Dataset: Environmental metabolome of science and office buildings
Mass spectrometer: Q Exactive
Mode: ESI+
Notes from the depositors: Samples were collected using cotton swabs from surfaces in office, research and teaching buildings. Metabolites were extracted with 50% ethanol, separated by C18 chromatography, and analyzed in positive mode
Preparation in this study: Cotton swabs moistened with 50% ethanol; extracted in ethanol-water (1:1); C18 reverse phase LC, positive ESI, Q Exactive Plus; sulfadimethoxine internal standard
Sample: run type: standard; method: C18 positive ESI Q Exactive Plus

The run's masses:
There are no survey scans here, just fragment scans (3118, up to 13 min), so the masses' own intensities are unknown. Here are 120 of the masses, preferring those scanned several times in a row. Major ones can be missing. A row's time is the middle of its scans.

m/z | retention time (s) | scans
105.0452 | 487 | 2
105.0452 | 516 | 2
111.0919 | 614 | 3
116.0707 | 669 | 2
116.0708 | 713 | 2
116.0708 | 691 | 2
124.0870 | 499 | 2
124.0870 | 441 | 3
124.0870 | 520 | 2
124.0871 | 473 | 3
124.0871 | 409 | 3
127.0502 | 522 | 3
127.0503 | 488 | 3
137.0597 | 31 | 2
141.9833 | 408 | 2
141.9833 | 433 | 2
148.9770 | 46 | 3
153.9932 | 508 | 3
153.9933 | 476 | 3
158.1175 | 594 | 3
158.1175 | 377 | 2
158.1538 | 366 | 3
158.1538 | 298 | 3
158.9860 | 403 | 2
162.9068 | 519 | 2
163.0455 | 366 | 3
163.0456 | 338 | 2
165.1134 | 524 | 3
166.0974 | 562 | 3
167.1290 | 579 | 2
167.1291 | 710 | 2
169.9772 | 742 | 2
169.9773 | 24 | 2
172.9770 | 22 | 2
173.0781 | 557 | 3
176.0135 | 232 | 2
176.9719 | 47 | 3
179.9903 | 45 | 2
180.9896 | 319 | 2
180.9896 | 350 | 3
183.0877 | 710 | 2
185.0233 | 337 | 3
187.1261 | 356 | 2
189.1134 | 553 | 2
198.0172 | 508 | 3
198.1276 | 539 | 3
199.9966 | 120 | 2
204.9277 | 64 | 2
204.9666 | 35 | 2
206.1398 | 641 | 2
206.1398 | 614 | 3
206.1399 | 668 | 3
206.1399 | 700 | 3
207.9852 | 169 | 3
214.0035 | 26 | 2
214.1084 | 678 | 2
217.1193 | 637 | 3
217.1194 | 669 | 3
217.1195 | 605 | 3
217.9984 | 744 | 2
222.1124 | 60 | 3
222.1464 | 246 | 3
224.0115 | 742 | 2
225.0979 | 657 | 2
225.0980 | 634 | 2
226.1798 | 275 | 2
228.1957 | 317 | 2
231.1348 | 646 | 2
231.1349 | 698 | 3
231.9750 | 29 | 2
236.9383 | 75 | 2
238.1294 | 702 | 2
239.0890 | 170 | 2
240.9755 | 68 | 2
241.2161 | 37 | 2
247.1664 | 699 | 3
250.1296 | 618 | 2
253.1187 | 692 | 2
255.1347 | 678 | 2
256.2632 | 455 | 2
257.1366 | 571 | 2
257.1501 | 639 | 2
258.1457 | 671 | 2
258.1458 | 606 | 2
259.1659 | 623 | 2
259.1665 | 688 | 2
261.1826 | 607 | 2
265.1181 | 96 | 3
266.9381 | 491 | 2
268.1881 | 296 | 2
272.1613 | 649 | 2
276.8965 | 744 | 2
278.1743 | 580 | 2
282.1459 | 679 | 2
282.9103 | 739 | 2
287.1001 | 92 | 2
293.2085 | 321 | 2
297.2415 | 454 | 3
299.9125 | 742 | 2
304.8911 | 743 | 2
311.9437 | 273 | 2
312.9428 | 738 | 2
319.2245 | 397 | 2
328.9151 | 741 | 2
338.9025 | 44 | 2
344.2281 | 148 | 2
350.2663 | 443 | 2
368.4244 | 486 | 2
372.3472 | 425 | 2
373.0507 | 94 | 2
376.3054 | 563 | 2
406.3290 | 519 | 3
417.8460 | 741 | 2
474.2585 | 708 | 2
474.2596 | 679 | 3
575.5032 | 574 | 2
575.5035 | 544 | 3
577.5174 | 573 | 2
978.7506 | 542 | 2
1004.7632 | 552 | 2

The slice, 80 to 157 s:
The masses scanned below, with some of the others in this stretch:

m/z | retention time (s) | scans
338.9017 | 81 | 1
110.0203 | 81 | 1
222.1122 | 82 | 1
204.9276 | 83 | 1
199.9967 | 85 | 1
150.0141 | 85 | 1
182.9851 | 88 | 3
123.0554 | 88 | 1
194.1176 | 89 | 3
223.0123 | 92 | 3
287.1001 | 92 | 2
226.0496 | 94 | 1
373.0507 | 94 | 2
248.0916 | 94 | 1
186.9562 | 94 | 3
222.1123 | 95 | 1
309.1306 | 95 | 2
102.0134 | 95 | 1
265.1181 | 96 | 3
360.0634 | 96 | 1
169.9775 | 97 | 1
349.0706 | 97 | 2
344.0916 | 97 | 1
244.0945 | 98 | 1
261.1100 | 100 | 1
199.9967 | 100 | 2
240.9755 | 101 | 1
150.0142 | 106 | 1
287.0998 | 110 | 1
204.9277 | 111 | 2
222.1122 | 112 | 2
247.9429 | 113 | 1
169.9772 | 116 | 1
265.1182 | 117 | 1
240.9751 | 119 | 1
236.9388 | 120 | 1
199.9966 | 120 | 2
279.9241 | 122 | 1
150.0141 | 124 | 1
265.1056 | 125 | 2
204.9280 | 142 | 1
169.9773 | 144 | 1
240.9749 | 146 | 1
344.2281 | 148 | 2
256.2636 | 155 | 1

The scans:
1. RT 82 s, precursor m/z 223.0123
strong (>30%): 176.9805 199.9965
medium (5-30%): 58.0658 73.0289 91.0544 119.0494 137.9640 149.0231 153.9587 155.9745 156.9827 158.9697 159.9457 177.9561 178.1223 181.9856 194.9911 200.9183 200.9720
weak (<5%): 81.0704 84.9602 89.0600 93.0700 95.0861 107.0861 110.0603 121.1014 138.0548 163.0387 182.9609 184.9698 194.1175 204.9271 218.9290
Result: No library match. No confident formula. Precursor loses C2H7N to 177.9561. Small ions: 73.0289 C3H5O2+, 58.0658 C3H8N+.

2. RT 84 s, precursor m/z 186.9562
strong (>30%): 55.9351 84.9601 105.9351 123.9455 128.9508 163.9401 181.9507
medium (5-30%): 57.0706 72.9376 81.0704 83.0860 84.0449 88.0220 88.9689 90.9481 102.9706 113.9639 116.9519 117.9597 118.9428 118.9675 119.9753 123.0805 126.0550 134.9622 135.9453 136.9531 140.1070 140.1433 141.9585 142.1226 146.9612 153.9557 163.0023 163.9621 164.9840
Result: Likely inorganic or metal-containing ion.

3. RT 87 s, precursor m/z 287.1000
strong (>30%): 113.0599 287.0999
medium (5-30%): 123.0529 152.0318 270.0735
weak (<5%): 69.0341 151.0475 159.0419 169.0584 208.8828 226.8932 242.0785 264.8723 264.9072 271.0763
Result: [M+Na]+ of C13H16N2O4, probably Phenylacetylglutamine, NC(=O)CCC(NC(=O)Cc1ccccc1)C(=O)O. Class: Carboxylic acids and derivatives.
Assigned peaks:
m/z 287.0999 C13H16N2NaO4+ (precursor)
m/z 270.0735 C13H13NNaO4+ (NH3 lost)
m/z 242.0785 C12H13NNaO3+ (CH3NO lost)
m/z 169.0584 C5H10N2NaO3+ (C8H6O lost)
m/z 152.0318 C5H7NNaO3+ (C8H9NO lost)
m/z 151.0475 C5H8N2NaO2+ (C8H8O2 lost)
m/z 123.0529 C4H8N2NaO+ (C9H8O3 lost)
m/z 113.0599 C6H9O2+ (C7H7N2NaO2 lost)
m/z 69.0341 C4H5O+
Chance of each structure for C13H16N2O4 [M+Na]+:
Phenylacetylglutamine, NC(=O)CCC(NC(=O)Cc1ccccc1)C(=O)O: 85%
not listed: 15%

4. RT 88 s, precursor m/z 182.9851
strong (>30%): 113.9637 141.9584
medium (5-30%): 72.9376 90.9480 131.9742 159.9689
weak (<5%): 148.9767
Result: Likely inorganic or metal-containing ion.

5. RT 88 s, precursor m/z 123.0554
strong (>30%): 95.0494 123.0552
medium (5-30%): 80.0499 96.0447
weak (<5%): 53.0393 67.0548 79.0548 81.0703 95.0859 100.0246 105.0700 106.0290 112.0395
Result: The ion is C6H7N2O+.

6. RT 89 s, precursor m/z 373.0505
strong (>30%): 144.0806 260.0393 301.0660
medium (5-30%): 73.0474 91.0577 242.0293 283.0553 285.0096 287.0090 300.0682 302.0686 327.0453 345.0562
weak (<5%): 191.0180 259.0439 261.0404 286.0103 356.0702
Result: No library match. No confident formula. Precursor loses CO to 345.0562, CH2O2 to 327.0453. Small ions: 144.0806 C10H10N+.

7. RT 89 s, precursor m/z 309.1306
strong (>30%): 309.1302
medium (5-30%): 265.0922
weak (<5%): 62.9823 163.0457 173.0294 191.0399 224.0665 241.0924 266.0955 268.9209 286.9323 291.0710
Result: Best ion formula, uncertain: C14H22NaO6+. Another ion of the same compound would help confirm this.

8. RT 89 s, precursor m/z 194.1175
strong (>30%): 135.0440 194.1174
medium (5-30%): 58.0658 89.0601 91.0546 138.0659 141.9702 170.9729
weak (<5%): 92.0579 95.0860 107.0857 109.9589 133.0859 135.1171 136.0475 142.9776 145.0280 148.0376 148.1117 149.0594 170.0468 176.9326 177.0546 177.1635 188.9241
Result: Ion C11H16NO2+, likely [M+H]+ of C11H15NO2; structure open.
Assigned peaks:
m/z 194.1174 C11H16NO2+ (precursor)
m/z 148.1117 C10H14N+ (CH2O2 lost)
m/z 135.0440 C8H7O2+ (C3H9N lost)
m/z 91.0546 C7H7+ (C4H9NO2 lost)
m/z 58.0658 C3H8N+ (C8H8O2 lost)
Chance of each structure for C11H15NO2 [M+H]+:
1,3-Benzodioxolylbutanamine, CCC(N)Cc1ccc2c(c1)OCO2: 8%
CNC(C)Cc1cccc(C(=O)O)c1 (in silico): 4%
not listed: 88%

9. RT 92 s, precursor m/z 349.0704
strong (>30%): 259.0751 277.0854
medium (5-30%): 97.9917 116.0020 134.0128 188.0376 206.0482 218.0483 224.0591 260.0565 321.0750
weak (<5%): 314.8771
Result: Reads as calcium adduct ion (CaC14H17N2O6+).

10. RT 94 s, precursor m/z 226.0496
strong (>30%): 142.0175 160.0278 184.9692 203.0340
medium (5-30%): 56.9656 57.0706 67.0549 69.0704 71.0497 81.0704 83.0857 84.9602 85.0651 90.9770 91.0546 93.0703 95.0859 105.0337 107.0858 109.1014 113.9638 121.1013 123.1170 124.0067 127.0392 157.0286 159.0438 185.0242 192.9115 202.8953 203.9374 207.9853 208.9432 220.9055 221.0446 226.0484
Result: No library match. No confident formula. Small ions: 91.0546 C7H7+, 85.0651 C5H9O+, 71.0497 C4H7O+, 69.0704 C5H9+, 67.0549 C5H7+, 57.0706 C4H9+. Commonly read as 91.0546 (benzyl or tropylium), though other structures fit.

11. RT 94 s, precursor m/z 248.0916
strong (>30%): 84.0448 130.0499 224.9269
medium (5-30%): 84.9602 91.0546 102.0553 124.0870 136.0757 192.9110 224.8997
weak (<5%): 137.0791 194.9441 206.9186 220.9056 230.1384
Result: The ion is C13H14NO4+.
Assigned peaks:
m/z 136.0757 C8H10NO+ (C5H4O3 lost)
m/z 130.0499 C5H8NO3+ (C8H6O lost)
m/z 102.0553 C4H8NO2+ (C9H6O2 lost)
m/z 91.0546 C7H7+ (C6H7NO4 lost)
m/z 84.0448 C4H6NO+ (C9H8O3 lost)

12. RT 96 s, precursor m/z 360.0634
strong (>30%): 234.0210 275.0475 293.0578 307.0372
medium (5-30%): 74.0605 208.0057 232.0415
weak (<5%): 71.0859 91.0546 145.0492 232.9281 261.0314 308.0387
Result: Reads as iron adduct ion (FeC15H18N3O4+).

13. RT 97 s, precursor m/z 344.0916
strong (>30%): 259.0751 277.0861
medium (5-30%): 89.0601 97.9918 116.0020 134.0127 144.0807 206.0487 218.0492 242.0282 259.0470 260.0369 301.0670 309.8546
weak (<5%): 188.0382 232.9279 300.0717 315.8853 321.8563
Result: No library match. No confident formula. Small ions: 144.0807 C10H10N+, 89.0601 C4H9O2+.

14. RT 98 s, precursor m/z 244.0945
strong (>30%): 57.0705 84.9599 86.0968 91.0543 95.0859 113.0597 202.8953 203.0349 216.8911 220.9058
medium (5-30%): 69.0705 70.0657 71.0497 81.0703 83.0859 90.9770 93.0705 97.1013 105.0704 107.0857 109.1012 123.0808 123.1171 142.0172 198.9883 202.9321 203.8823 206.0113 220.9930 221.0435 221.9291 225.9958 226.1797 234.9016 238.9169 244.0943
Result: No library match. No confident formula. Small ions: 123.0808 C8H11O+, 113.0597 C6H9O2+, 109.1012 C8H13+, 107.0857 C8H11+, 105.0704 C8H9+, 97.1013 C7H13+, 95.0859 C7H11+, 93.0705 C7H9+, 91.0543 C7H7+, 86.0968 C5H12N+, 83.0859 C6H11+, 81.0703 C6H9+, 71.0497 C4H7O+, 70.0657 C4H8N+, 69.0705 C5H9+, 57.0705 C4H9+. Commonly read as 91.0543 (benzyl or tropylium), 86.0968 (leucine or isoleucine immonium), though other structures fit.

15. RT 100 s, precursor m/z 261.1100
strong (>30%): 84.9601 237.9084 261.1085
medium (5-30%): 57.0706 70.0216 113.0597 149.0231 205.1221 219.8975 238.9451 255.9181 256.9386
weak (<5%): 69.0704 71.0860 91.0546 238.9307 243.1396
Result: Best ion formula, uncertain: C13H18NaO4+.

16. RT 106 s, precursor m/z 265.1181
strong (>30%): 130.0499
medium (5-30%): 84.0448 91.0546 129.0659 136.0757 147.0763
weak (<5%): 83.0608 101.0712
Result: This mass peaks at the same time as that of scan 3, and the two masses fit one molecule, C13H16N2O4, as [M+Na]+ there and [M+H]+ here. [M+H]+ of Phenylacetylglutamine (C13H16N2O4); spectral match. NC(=O)CCC(NC(=O)Cc1ccccc1)C(=O)O.
Assigned peaks:
m/z 147.0763 C5H11N2O3+ from *NC(CCC(N)=O)C(=O)O
m/z 136.0757 C8H10NO+ from *NC(=O)Cc1ccccc1
m/z 130.0499 C5H8NO3+ from *C(CCC(N)=O)C(=O)O
m/z 129.0659 C5H9N2O2+ (C8H8O2 lost)
m/z 101.0712 C4H9N2O+ (C9H8O3 lost)
m/z 91.0546 C7H7+ benzyl/tropylium
m/z 84.0448 C4H6NO+ (C9H11NO3 lost)
m/z 83.0608 C4H7N2+ (C9H10O4 lost)

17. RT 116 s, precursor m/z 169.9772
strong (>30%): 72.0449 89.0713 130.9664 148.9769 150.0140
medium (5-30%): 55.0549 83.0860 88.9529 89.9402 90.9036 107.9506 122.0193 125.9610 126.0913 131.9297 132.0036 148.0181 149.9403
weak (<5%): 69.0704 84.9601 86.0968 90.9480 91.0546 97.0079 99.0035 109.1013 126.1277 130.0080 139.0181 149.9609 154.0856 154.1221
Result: Likely inorganic or metal-containing ion.

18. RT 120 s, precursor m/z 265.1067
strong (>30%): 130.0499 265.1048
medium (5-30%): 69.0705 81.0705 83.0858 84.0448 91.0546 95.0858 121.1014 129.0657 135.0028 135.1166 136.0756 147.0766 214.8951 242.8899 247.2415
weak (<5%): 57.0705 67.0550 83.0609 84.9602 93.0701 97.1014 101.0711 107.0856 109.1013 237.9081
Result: Best ion formula, uncertain: C14H17O5+. The call may need more than this one scan. Much of the strong signal is not assigned to this ion.

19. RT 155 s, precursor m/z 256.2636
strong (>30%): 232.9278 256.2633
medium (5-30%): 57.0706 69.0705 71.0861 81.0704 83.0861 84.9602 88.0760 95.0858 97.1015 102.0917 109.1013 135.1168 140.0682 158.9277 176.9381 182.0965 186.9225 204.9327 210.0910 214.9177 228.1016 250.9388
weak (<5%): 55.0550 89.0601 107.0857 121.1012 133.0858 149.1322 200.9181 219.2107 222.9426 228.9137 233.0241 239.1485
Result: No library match. No confident formula. Small ions: 102.0917 C5H12NO+, 97.1015 C7H13+, 88.0760 C4H10NO+, 83.0861 C6H11+, 71.0861 C5H11+, 69.0705 C5H9+, 55.0550 C4H7+.

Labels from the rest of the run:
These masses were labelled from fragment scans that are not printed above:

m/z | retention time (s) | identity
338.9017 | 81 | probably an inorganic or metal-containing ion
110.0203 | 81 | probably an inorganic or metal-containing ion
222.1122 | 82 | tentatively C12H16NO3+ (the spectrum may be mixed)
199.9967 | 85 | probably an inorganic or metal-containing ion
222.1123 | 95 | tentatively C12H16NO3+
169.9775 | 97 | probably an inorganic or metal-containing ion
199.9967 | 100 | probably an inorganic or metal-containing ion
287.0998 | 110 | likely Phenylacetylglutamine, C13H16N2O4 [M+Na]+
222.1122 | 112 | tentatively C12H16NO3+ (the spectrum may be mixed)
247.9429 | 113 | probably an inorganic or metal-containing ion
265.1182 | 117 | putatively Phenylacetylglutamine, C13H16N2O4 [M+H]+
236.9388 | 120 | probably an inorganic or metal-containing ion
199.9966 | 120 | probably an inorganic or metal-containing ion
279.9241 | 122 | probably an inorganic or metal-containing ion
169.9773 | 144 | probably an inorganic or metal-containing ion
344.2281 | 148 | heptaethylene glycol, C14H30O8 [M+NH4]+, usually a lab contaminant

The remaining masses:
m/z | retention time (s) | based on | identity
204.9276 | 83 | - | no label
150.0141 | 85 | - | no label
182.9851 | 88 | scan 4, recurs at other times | probably an inorganic or metal-containing ion (perhaps background, or a peak's tail)
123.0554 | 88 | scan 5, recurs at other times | probably C6H7N2O+ (perhaps background, or a peak's tail)
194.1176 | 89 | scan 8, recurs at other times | probably C11H15NO2 [M+H]+ (perhaps background, or a peak's tail)
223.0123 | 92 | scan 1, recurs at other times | no label (perhaps background, or a peak's tail)
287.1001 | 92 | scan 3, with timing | probably [M+Na]+ of the molecule that gives 265.1181 (putatively Phenylacetylglutamine)
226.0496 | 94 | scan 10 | no label
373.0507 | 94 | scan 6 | no label
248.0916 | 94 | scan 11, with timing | probably [M+H-NH3]+ of the molecule that gives 265.1181 (putatively Phenylacetylglutamine)
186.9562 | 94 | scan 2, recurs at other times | probably an inorganic or metal-containing ion (perhaps background, or a peak's tail)
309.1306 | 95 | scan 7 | tentatively C14H22NaO6+
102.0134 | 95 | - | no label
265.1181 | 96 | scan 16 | putatively Phenylacetylglutamine, C13H16N2O4 [M+H]+
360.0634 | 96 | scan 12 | probably an iron adduct ion
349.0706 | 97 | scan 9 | probably a calcium adduct ion
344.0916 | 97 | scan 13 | no label
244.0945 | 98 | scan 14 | no label
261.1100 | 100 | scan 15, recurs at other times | tentatively C13H18NaO4+ (perhaps background, or a peak's tail)
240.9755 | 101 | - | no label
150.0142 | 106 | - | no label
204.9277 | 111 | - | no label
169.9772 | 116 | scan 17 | probably an inorganic or metal-containing ion
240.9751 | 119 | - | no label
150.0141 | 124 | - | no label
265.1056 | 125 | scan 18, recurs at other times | tentatively C14H17O5+ (the spectrum may be mixed) (perhaps background, or a peak's tail)
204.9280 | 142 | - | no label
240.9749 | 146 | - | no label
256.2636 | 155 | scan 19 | no label

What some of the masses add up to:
- At 96 s, 3 masses probably come from one molecule, putatively Phenylacetylglutamine (C13H16N2O4): 265.1181 [M+H]+, 287.1001 [M+Na]+ and 248.0916 [M+H-NH3]+.